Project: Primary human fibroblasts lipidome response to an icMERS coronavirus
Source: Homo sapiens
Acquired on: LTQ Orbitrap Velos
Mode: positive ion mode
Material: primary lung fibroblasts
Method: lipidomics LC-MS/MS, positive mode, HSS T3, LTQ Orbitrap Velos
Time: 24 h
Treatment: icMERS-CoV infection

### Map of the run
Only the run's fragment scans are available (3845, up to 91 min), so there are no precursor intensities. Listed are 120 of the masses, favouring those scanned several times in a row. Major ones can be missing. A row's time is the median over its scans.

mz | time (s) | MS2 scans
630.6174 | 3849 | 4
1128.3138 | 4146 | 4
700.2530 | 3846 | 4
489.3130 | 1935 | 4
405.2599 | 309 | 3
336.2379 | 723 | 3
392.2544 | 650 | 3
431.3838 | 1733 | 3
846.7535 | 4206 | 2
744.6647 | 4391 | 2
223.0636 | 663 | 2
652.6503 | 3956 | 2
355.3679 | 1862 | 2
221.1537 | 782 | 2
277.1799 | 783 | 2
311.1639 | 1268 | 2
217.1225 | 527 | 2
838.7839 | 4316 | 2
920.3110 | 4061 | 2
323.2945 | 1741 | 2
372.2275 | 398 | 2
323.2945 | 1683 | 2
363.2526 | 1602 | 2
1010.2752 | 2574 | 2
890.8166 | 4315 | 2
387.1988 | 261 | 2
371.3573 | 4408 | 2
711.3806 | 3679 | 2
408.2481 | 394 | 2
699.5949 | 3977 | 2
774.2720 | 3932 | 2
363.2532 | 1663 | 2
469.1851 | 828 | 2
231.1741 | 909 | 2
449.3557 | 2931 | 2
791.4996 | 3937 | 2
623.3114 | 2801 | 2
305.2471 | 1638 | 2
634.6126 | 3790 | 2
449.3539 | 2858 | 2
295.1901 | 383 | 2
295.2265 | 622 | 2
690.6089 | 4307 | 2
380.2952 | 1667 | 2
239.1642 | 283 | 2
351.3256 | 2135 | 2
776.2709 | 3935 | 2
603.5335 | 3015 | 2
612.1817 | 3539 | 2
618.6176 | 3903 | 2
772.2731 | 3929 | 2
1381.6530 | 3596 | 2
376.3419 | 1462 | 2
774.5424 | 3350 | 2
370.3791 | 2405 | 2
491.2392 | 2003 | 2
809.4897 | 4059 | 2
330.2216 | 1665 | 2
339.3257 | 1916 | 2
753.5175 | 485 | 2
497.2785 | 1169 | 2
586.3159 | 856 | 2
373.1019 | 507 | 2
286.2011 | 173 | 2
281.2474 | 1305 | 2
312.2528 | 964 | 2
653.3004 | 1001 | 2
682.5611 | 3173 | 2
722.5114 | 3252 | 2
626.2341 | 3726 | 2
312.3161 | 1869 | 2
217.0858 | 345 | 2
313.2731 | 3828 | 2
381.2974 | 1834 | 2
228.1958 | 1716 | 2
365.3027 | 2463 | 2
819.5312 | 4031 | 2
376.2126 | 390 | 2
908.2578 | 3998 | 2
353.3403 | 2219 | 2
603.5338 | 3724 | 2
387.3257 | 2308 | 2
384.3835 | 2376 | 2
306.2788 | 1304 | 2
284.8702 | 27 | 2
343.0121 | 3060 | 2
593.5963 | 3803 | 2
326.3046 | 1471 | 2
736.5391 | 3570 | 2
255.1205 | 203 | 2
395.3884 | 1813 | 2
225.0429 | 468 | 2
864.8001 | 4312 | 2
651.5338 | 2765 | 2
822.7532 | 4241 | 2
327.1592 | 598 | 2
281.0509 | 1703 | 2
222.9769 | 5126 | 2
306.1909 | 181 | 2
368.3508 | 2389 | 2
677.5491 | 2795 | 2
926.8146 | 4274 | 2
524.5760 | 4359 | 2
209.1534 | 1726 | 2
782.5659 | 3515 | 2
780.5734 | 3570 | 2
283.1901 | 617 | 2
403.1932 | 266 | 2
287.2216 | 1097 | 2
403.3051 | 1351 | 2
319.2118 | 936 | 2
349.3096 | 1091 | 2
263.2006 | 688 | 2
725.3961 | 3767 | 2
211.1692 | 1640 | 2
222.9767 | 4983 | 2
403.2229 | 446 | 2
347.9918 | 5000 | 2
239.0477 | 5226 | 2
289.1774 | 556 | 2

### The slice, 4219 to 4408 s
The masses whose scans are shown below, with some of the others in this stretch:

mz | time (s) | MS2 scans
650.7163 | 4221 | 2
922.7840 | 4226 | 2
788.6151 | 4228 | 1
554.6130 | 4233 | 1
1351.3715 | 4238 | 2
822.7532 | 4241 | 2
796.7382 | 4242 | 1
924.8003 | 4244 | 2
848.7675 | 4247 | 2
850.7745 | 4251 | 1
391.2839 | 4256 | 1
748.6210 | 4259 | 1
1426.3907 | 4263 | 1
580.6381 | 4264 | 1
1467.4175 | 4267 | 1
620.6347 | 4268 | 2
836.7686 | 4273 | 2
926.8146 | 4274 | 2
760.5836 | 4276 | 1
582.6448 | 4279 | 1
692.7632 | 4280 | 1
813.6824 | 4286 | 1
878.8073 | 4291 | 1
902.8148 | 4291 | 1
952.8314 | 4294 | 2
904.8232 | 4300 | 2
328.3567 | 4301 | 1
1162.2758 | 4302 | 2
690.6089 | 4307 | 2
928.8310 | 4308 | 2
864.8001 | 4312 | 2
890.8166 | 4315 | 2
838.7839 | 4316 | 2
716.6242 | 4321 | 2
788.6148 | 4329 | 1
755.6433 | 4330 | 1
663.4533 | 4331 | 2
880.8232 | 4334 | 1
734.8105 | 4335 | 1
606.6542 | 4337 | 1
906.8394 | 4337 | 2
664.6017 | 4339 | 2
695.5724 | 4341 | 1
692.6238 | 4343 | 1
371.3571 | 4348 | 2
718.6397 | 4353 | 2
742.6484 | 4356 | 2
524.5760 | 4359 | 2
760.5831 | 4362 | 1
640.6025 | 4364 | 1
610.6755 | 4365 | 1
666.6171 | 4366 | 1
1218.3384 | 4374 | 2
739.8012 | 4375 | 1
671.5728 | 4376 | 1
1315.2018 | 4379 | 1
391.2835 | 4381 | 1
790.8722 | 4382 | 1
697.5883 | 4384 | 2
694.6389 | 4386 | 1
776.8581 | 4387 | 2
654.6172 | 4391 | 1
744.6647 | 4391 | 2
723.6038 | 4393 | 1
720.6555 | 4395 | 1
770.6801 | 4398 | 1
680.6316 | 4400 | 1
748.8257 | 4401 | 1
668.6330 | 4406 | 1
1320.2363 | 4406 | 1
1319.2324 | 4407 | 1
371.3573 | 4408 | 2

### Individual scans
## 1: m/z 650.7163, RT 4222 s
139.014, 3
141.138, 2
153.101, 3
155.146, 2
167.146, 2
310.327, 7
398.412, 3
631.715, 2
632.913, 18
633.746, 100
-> Reads as inorganic or metal-containing ion. This scan alone may not settle the call.

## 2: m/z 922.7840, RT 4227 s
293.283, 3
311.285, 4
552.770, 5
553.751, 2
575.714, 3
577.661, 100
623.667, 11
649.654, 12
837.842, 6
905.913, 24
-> Best ion formula, uncertain: C59H104NO6+.

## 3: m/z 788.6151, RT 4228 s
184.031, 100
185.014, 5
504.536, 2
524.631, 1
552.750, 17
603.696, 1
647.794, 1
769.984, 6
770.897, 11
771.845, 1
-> Likely the lipid PC 36:1 (C44H86NO8P, [M+H]+).

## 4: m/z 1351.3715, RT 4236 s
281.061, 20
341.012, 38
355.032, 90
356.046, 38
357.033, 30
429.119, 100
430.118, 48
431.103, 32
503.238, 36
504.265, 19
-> Reads as siloxane background ion. This scan alone may not settle the call.

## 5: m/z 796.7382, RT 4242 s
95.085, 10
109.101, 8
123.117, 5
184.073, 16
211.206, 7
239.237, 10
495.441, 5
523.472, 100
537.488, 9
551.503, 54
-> Lipid: TG 46:0 (C49H94O6, [M+NH4]+). Only the total of carbons and double bonds is known.
Annotated peaks:
- 95.085 C7H11+
- 109.101 C8H13+
- 123.117 C9H15+
- 211.206 C14H27O+
- 239.237 C16H31O+
- 495.441 C31H59O4+
- 523.472 C33H63O4+
- 537.488 C34H65O4+
- 551.503 C35H67O4+

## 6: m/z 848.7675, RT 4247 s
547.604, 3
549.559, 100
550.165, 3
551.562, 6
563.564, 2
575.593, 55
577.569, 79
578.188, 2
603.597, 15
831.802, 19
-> Composition C53H102NO6+; not identified further. This scan alone may not settle the call.

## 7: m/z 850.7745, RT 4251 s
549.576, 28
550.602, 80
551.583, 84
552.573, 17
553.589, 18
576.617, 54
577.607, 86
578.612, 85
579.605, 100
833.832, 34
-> Best ion formula, uncertain: C53H102NO6+. What was isolated is the M+2 isotope of that ion.

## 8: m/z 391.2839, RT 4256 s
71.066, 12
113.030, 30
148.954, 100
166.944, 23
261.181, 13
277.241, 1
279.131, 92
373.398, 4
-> Best ion formula, uncertain: C24H39O4+. This scan alone may not settle the call. Much of the strong signal is not assigned to this ion.

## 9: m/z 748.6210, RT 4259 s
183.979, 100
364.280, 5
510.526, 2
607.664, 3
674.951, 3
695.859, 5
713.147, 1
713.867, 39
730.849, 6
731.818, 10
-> Best ion formula, uncertain: C42H87NO7P+.

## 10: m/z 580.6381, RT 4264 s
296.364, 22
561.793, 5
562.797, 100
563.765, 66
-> Reads as inorganic or metal-containing ion. This scan alone may not settle the call.

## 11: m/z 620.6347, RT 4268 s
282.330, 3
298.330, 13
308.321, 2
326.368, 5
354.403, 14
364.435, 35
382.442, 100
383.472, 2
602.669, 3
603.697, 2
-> Composition C41H82NO2+; not identified further. This scan alone may not settle the call.

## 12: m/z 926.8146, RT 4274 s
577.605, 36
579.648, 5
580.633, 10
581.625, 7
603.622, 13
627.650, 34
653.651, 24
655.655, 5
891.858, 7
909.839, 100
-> Best ion formula, uncertain: C59H108NO6+.

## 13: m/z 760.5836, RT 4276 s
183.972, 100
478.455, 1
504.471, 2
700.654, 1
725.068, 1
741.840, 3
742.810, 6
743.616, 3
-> Composition C42H83NO8P+; not identified further. This scan alone may not settle the call. Much of the strong signal is not assigned to this ion.

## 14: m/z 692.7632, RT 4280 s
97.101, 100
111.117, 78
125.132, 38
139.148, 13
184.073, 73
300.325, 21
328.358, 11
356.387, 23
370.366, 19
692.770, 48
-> Small ions: 139.148 C10H19+, 125.132 C9H17+, 111.117 C8H15+, 97.101 C7H13+.

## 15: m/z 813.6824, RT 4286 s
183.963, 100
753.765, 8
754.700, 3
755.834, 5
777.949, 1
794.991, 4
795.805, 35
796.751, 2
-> Best ion formula, uncertain: C47H94N2O6P+. This scan alone may not settle the call. Much of the strong signal is not assigned to this ion.

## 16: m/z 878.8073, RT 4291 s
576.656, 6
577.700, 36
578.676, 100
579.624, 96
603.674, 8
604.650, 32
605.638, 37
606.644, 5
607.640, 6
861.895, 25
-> Best ion formula, uncertain: C55H106NO6+. What was isolated is the M+2 isotope of that ion.

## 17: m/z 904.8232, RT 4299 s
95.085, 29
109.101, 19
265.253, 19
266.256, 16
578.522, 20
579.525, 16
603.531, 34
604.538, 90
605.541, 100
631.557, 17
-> Composition C57H108NO6+; not identified further. What was isolated is the M+2 isotope of that ion.

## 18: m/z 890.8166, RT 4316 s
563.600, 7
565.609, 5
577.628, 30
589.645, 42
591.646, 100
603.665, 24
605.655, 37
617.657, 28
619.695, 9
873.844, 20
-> Composition C56H108NO6+; not identified further. Likely class: Glycerolipids. This scan alone may not settle the call.
Annotated peaks:
- 577.628 C40H81O+
- 591.646 C41H83O+
- 617.657 C43H85O+

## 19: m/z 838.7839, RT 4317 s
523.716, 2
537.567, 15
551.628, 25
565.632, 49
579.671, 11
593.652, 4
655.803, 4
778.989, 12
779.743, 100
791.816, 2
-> Best ion formula, uncertain: C52H104NO6+.

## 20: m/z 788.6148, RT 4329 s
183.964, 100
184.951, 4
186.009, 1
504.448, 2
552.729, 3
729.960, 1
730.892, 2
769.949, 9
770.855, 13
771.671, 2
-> Ion C44H87NO8P+, likely [M+H]+ of C44H86NO8P; structure open.
Annotated peaks:
- 183.964 C2H3NO7P+

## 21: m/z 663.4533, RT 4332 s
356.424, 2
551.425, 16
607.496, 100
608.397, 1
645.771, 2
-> Composition C42H64O4P+; not identified further. This scan alone may not settle the call. Much of the strong signal is not assigned to this ion.

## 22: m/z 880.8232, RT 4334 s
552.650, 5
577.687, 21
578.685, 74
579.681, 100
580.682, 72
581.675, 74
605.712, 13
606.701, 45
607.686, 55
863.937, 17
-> Best ion formula, uncertain: C55H108NO6+. What was isolated is the M+2 isotope of that ion.

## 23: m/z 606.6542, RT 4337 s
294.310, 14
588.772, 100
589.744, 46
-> Reads as inorganic or metal-containing ion. This scan alone may not settle the call.

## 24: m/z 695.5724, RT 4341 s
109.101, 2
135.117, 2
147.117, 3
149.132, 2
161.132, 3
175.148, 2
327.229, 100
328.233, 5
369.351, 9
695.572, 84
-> Likely the lipid CE 20:4 (C47H76O2, [M+Na]+).
Annotated peaks:
- 327.229 C20H32NaO2+
- 369.351 C27H45+
- 695.572 C47H76NaO2+ precursor

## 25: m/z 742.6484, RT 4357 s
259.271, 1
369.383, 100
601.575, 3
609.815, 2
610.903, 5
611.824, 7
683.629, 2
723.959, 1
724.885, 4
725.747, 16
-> Best ion formula, uncertain: C51H84NO2+. This scan alone may not settle the call. Much of the strong signal is not assigned to this ion.

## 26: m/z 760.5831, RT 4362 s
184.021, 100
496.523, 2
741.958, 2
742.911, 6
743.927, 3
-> Composition C42H83NO8P+; not identified further.

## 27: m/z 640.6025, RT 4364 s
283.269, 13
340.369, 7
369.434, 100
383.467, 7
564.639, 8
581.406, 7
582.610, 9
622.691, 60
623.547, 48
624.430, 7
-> Best ion formula, uncertain: C43H78NO2+. This scan alone may not settle the call.

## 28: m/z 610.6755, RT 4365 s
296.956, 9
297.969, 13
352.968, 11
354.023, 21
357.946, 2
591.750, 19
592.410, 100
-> Reads as inorganic or metal-containing ion. This scan alone may not settle the call.

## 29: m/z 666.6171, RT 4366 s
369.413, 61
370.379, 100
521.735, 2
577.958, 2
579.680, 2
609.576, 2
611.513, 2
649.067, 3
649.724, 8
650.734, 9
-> Composition C45H80NO2+; not identified further. This scan alone may not settle the call.

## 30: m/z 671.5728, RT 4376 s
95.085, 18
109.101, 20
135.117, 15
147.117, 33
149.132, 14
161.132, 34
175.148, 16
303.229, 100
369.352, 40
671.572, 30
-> A weak lead: CE 18:2, C45H76O2, [M+Na]+.
Annotated peaks:
- 95.085 C7H11+
- 109.101 C8H13+
- 135.117 C10H15+
- 147.117 C11H15+
- 149.132 C11H17+
- 161.132 C12H17+
- 175.148 C13H19+
- 303.229 C18H32NaO2+
- 369.352 C27H45+
- 671.572 C45H76NaO2+ precursor

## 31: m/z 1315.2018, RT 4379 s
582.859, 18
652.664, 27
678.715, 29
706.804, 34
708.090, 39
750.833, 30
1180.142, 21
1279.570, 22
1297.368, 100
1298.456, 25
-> Composition C90H156NO4+; not identified further. Another ion of the same compound would help confirm this.

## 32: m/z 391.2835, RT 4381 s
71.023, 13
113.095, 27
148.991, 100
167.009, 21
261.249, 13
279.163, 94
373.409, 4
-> Best ion formula, uncertain: C24H39O4+. This scan alone may not settle the call. Much of the strong signal is not assigned to this ion.

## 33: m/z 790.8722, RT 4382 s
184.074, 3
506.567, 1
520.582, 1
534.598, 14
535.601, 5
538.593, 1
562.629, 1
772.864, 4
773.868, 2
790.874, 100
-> [M+H]+ of C54H111NO; a weak lead is N,N-dioctadecyloctadecan-1-amine oxide, CCCCCCCCCCCCCCCCCC[N+]([O-])(CCCCCCCCCCCCCCCCCC)CCCCCCCCCCCCCCCCCC or something close to it.
Annotated peaks:
- 506.567 C35H72N+
- 520.582 C36H74N+
- 534.598 C37H76N+
- 538.593 C36H76NO+
- 562.629 C39H80N+
- 772.864 C54H110N+
- 790.874 C54H112NO+ precursor

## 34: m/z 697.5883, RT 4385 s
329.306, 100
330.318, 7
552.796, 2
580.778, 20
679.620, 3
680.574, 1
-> Composition C47H78NaO2+; not identified further. This scan alone may not settle the call. Much of the strong signal is not assigned to this ion.

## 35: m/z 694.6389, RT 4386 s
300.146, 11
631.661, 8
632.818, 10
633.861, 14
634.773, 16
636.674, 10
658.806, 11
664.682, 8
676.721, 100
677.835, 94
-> Reads as inorganic or metal-containing ion.

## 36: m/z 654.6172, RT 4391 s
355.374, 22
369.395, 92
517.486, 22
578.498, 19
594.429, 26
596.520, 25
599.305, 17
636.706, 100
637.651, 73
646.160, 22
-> Best ion formula, uncertain: C44H80NO2+. This scan alone may not settle the call.

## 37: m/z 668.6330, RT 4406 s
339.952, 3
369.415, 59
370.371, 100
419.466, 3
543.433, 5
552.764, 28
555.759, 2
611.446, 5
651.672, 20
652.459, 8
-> Composition C45H82NO2+; not identified further. Another ion of the same compound would help confirm this.

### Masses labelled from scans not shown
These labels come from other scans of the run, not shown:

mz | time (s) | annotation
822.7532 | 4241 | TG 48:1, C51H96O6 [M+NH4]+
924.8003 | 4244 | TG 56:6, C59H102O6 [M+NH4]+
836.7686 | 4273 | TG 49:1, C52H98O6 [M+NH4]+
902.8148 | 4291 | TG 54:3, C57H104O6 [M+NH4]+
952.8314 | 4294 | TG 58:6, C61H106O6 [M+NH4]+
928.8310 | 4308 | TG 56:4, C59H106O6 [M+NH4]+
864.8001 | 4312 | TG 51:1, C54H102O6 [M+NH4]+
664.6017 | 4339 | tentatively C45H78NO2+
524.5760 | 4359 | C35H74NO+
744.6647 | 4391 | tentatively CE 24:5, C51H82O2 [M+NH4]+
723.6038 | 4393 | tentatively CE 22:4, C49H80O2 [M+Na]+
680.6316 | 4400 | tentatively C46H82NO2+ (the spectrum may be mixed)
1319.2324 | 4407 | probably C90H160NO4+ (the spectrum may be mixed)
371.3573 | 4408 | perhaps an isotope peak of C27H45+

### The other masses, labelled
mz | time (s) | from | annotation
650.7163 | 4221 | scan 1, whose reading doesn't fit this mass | unlabelled
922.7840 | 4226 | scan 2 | tentatively C59H104NO6+
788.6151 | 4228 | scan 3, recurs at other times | likely PC 36:1, C44H86NO8P [M+H]+ (perhaps background, or a peak's tail)
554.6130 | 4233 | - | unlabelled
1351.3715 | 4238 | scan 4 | probably a siloxane background ion
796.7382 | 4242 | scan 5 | TG 46:0, C49H94O6 [M+NH4]+
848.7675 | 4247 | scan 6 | probably C53H102NO6+
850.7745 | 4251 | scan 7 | perhaps an isotope peak of C53H102NO6+
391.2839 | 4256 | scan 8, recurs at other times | tentatively C24H39O4+ (the spectrum may be mixed) (perhaps background, or a peak's tail)
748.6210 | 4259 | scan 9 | tentatively C42H87NO7P+
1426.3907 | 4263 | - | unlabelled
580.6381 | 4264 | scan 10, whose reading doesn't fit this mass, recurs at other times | unlabelled (perhaps background, or a peak's tail)
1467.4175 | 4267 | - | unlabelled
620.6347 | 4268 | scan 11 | probably C41H82NO2+
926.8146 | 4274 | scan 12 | tentatively C59H108NO6+
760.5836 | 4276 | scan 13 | probably C42H83NO8P+ (the spectrum may be mixed)
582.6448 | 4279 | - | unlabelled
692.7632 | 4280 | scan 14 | unlabelled
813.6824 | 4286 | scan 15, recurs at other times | tentatively C47H94N2O6P+ (the spectrum may be mixed) (perhaps background, or a peak's tail)
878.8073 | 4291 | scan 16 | perhaps an isotope peak of C55H106NO6+
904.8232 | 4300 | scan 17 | perhaps an isotope peak of C57H108NO6+
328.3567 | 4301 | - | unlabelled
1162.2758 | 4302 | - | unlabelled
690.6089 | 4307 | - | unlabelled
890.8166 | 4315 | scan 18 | probably C56H108NO6+
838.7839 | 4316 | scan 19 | tentatively C52H104NO6+
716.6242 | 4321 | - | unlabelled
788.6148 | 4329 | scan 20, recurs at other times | probably C44H86NO8P [M+H]+ (perhaps background, or a peak's tail)
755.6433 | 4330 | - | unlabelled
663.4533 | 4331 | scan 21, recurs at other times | probably C42H64O4P+ (the spectrum may be mixed) (perhaps background, or a peak's tail)
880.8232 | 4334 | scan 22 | perhaps an isotope peak of C55H108NO6+
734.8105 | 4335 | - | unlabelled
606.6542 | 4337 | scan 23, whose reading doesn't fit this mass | unlabelled
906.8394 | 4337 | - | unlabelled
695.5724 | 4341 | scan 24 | likely CE 20:4, C47H76O2 [M+Na]+
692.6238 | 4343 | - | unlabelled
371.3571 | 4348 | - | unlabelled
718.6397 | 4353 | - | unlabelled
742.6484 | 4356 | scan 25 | tentatively C51H84NO2+ (the spectrum may be mixed)
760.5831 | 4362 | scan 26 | probably C42H83NO8P+
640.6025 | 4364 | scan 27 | tentatively C43H78NO2+
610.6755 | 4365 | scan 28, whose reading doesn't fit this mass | unlabelled
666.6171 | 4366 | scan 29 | probably C45H80NO2+
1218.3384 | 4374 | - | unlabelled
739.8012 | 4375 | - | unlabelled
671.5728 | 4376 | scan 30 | tentatively CE 18:2, C45H76O2 [M+Na]+
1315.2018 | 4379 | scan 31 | probably C90H156NO4+
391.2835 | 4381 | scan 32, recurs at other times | tentatively C24H39O4+ (the spectrum may be mixed) (perhaps background, or a peak's tail)
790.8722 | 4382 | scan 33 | tentatively N,N-dioctadecyloctadecan-1-amine oxide or an isomer, C54H111NO [M+H]+, usually a lab contaminant
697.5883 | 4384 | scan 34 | probably C47H78NaO2+ (the spectrum may be mixed)
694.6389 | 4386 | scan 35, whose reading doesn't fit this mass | unlabelled
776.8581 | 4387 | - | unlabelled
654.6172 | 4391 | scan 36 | tentatively C44H80NO2+
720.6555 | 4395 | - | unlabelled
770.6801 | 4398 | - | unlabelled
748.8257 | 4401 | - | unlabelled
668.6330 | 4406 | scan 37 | probably C45H82NO2+
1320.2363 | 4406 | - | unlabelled